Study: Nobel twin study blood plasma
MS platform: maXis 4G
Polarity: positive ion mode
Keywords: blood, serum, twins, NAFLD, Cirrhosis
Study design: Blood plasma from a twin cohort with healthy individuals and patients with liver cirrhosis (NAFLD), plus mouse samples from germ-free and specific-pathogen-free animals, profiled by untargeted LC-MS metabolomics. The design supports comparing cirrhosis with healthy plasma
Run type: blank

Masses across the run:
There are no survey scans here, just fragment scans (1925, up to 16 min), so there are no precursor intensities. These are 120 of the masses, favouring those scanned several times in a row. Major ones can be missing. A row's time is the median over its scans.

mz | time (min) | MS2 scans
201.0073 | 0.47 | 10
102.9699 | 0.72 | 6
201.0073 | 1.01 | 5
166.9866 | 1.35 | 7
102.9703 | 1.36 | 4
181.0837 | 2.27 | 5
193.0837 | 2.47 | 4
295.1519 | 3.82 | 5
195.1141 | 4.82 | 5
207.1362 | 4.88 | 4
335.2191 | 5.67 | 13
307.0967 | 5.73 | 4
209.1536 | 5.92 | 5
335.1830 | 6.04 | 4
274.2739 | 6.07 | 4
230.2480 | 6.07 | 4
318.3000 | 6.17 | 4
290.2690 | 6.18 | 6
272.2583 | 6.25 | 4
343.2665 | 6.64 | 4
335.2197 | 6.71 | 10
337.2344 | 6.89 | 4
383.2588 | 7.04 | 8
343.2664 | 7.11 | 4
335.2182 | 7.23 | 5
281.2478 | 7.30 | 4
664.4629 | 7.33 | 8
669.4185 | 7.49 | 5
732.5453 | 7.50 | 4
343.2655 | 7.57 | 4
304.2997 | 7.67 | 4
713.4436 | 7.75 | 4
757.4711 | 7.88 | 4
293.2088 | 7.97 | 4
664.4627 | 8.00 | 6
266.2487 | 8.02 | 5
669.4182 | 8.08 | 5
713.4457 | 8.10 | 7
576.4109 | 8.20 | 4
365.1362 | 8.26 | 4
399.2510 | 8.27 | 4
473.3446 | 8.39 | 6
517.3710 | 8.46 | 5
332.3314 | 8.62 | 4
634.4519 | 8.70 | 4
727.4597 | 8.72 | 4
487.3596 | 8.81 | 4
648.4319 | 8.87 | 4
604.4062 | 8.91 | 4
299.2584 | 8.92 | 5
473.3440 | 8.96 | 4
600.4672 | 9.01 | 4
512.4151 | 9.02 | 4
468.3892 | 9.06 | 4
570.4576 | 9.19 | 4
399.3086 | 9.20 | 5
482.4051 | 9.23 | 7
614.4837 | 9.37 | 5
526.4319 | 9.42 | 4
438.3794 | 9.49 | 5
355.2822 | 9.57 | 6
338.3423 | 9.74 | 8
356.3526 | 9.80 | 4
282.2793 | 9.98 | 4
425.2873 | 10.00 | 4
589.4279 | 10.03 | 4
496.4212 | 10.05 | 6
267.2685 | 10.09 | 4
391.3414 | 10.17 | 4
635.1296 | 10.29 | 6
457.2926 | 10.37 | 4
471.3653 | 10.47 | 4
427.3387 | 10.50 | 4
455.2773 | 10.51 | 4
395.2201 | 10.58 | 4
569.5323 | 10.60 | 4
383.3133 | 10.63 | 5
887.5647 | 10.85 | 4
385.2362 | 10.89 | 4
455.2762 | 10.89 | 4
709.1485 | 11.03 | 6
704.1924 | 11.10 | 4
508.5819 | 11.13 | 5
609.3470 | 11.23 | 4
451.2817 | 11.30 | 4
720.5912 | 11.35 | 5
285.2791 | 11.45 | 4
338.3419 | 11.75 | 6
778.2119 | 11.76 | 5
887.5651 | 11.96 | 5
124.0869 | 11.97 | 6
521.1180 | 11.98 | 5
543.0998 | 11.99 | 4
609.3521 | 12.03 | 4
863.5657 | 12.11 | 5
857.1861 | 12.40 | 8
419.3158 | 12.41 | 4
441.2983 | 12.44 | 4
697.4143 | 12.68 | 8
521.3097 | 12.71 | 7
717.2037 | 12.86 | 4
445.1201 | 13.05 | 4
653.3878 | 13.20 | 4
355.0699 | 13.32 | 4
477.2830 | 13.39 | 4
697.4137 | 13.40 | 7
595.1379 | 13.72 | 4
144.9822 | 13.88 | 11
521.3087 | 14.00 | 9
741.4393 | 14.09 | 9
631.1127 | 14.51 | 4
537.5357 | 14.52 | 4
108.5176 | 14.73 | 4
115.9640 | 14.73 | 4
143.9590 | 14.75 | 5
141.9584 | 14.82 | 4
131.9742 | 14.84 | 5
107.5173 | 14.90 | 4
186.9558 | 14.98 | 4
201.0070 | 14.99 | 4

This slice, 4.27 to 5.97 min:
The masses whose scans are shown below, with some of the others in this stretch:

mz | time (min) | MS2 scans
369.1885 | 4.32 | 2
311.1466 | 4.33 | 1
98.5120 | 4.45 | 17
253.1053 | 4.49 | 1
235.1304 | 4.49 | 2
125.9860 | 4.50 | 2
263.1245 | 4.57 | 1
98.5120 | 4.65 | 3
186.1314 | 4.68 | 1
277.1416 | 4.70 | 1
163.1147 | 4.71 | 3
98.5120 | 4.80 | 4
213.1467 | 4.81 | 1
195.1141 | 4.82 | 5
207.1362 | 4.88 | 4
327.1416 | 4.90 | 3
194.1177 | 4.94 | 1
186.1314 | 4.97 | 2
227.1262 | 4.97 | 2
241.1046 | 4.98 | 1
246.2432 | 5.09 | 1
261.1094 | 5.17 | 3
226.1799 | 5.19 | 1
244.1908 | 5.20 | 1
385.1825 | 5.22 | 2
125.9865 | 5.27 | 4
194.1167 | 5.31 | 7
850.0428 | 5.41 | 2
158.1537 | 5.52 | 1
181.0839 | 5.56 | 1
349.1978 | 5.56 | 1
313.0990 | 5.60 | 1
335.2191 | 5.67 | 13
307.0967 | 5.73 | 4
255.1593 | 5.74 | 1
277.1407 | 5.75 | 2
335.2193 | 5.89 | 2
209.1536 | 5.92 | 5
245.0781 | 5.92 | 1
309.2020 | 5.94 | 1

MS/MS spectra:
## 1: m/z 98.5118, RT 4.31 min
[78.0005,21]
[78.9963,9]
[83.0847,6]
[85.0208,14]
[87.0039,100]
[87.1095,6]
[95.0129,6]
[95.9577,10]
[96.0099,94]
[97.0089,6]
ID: No formula scored well. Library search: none.

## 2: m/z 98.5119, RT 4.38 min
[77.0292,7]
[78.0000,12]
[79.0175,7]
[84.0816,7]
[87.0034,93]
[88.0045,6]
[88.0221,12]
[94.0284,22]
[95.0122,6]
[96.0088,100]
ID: No formula scored well. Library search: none.

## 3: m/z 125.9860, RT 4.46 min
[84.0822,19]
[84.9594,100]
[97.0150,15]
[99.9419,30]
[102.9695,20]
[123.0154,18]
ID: Likely inorganic or metal-containing ion. Confidence 0.80.

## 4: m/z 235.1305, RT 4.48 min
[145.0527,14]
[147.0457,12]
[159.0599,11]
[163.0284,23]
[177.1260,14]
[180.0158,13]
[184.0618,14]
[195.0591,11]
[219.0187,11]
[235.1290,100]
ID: The ion is C12H20NaO3+. Another ion of the same compound would help confirm this.

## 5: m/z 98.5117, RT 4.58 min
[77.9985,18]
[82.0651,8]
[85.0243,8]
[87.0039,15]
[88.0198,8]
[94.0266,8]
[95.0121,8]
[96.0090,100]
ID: No formula scored well. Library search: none.

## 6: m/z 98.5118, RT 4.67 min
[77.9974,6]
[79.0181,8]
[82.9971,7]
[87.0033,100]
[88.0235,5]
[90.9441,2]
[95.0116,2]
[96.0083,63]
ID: No formula scored well. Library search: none.

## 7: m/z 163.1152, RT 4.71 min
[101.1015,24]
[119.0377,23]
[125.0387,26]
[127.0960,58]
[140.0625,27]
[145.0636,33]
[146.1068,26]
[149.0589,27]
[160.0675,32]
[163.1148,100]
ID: Ion formula probably C8H19OS+. A better scan would help confirm this. Some main peaks are unassigned, so the spectrum may be mixed.

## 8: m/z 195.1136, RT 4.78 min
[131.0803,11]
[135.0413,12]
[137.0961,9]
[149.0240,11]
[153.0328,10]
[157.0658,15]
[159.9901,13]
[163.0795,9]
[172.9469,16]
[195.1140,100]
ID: Small ions: 137.0961 C9H13O+. No formula scored well. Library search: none.

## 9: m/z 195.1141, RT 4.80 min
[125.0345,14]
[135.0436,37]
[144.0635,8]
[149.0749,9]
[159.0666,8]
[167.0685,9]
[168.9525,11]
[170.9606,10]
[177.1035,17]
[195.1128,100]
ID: Losses from the precursor: H2O to 177.1035. Small ions: 125.0345 C5H5N2O2+. No formula scored well. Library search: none.

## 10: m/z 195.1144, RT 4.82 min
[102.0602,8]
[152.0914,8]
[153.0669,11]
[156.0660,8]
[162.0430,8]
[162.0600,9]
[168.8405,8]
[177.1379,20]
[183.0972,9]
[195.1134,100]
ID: Losses from the precursor: C3H6 to 153.0669. No formula scored well. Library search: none.

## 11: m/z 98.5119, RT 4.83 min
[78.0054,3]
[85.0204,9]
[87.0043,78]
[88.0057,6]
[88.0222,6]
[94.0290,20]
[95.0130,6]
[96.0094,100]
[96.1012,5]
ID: No formula scored well. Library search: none.

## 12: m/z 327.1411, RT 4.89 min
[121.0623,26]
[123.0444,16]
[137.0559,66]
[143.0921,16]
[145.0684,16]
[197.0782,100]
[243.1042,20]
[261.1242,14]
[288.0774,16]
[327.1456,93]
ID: Small ions: 143.0921 C5H11N4O+, 123.0444 C7H7O2+. No formula scored well. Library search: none.

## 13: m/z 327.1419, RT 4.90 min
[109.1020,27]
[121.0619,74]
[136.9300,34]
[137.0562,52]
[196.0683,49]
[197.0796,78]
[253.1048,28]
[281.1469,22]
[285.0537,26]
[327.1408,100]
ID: Ion formula probably C14H24NaO7+. The call may need more than this one scan. Some main peaks are unassigned, so the spectrum may be mixed.

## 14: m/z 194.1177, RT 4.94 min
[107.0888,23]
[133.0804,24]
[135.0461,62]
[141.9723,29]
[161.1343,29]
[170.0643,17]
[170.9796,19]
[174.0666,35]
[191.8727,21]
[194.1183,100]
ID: Ion formula probably C11H16NO2+. Some main peaks are unassigned, so the spectrum may be mixed.

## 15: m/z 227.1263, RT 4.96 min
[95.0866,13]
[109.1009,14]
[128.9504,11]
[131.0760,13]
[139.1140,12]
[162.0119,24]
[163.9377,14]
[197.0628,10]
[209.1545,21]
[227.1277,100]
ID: Small ions: 109.1009 C8H13+. No formula scored well. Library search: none.

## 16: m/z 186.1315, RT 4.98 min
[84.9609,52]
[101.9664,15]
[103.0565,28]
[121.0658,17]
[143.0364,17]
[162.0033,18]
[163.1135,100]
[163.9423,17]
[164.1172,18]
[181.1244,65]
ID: No formula scored well. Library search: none.

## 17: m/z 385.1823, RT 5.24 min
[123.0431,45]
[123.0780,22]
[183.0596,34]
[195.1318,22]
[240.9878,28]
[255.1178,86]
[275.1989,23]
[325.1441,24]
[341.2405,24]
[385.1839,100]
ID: No formula scored well. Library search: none.

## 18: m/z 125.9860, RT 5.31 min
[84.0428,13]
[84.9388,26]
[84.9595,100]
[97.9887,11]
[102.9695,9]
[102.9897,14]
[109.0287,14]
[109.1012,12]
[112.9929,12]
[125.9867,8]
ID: Likely inorganic or metal-containing ion. A better scan would help confirm this. Confidence 0.67.

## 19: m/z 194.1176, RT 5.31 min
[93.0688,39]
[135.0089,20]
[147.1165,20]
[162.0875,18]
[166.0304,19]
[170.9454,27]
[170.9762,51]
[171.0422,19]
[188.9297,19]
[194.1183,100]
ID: Ion formula probably C11H16NO2+. Some main peaks are unassigned, so the spectrum may be mixed.

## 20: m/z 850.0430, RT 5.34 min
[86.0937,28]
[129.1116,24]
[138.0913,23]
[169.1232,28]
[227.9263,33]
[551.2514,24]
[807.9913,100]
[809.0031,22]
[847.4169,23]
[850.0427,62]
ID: Small ions: 169.1232 C10H17O2+. No formula scored well. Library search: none.

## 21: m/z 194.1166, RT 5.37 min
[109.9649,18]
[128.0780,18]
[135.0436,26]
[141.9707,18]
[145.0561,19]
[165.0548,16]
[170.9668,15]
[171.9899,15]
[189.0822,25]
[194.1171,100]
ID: Ion formula probably C11H16NO2+. A better scan would help confirm this. Some main peaks are unassigned, so the spectrum may be mixed.

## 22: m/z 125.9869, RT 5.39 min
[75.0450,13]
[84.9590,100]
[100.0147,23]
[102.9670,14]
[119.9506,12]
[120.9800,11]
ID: Probably not a sample metabolite as such: calcium adduct ion, CaC3H4NO2+. Confidence 0.65.

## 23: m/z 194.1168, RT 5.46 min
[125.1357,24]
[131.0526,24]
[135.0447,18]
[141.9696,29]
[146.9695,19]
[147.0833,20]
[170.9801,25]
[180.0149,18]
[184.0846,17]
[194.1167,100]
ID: Ion formula probably C11H16NO2+. A better scan would help confirm this. Some main peaks are unassigned, so the spectrum may be mixed.

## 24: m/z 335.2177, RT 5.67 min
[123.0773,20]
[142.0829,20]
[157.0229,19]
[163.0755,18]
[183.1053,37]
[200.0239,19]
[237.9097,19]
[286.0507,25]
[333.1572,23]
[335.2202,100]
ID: No formula scored well. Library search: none.

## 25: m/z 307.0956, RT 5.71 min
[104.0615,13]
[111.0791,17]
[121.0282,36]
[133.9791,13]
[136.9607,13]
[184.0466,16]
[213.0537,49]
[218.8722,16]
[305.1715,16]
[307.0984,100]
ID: Ranked ion formulas (unconfirmed): C14H16ClN4O2+ 0.11. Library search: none.

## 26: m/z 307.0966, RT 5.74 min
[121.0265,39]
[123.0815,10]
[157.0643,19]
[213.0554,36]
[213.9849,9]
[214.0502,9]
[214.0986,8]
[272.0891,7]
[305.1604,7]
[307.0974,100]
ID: Ion formula probably C19H15O4+.

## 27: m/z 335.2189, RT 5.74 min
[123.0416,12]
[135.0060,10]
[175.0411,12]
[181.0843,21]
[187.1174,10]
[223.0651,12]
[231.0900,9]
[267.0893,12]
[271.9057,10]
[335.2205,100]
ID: Ion formula probably C18H32NaO4+.

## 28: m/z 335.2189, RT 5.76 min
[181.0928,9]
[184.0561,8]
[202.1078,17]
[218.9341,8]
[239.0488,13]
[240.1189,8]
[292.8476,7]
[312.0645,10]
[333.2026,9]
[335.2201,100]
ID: Ion formula probably C18H32NaO4+. A better scan would help confirm this.

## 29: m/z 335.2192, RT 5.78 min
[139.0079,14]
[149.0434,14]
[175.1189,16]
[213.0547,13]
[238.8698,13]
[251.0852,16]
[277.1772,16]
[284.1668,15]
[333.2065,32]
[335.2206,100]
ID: Ion formula probably C18H32NaO4+. A better scan would help confirm this.

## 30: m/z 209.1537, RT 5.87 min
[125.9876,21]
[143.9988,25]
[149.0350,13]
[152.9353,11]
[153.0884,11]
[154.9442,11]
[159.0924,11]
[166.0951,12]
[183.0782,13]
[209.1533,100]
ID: Ion formula probably C13H21O2+. Some main peaks are unassigned, so the spectrum may be mixed.

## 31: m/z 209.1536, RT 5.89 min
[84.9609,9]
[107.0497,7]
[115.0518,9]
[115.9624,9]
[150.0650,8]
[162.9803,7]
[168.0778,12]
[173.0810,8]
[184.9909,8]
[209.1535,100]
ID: Ion formula probably C13H21O2+. A better scan would help confirm this.

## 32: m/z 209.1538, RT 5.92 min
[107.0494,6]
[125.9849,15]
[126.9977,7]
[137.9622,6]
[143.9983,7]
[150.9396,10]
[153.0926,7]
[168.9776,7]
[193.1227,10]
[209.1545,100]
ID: Ion formula probably C13H21O2+. A better scan would help confirm this.

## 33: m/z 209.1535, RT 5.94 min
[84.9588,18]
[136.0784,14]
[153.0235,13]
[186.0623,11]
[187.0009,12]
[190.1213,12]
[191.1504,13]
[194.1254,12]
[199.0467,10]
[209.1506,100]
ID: No formula scored well. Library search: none.

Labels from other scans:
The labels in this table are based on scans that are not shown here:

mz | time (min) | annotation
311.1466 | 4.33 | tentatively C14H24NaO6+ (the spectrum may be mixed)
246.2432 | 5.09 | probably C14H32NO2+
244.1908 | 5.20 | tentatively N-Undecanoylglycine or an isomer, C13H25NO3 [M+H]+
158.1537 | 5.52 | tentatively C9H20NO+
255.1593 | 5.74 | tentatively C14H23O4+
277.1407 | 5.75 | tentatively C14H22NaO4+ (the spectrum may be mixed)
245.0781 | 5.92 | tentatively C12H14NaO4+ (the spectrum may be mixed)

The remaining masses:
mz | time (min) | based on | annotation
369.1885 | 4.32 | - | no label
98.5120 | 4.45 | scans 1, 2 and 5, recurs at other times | no label (perhaps background, or a peak's tail)
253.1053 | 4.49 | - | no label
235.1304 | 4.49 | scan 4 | probably C12H20NaO3+
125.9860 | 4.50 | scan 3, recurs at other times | probably an inorganic or metal-containing ion (perhaps background, or a peak's tail)
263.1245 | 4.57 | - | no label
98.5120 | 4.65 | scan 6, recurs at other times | no label (perhaps background, or a peak's tail)
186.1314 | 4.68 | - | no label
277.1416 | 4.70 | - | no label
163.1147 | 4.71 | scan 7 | tentatively C8H19OS+ (the spectrum may be mixed)
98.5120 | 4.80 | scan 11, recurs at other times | no label (perhaps background, or a peak's tail)
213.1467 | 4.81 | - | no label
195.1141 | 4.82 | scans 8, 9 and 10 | no label
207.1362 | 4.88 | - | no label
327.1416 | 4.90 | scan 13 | tentatively C14H24NaO7+ (the spectrum may be mixed)
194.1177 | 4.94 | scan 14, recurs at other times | tentatively C11H16NO2+ (the spectrum may be mixed) (perhaps background, or a peak's tail)
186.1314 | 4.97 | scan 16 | no label
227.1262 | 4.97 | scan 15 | no label
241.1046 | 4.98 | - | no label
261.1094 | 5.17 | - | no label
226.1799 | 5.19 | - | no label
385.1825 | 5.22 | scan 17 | no label
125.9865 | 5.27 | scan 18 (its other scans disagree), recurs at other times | probably an inorganic or metal-containing ion (perhaps background, or a peak's tail)
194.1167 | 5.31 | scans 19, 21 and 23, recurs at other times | tentatively C11H16NO2+ (the spectrum may be mixed) (perhaps background, or a peak's tail)
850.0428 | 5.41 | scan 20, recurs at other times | no label (perhaps background, or a peak's tail)
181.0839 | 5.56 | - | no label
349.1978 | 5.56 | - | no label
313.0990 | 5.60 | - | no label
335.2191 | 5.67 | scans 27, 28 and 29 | tentatively C18H32NaO4+
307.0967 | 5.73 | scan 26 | tentatively C19H15O4+
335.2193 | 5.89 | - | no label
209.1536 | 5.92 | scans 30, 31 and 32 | tentatively C13H21O2+ (the spectrum may be mixed)
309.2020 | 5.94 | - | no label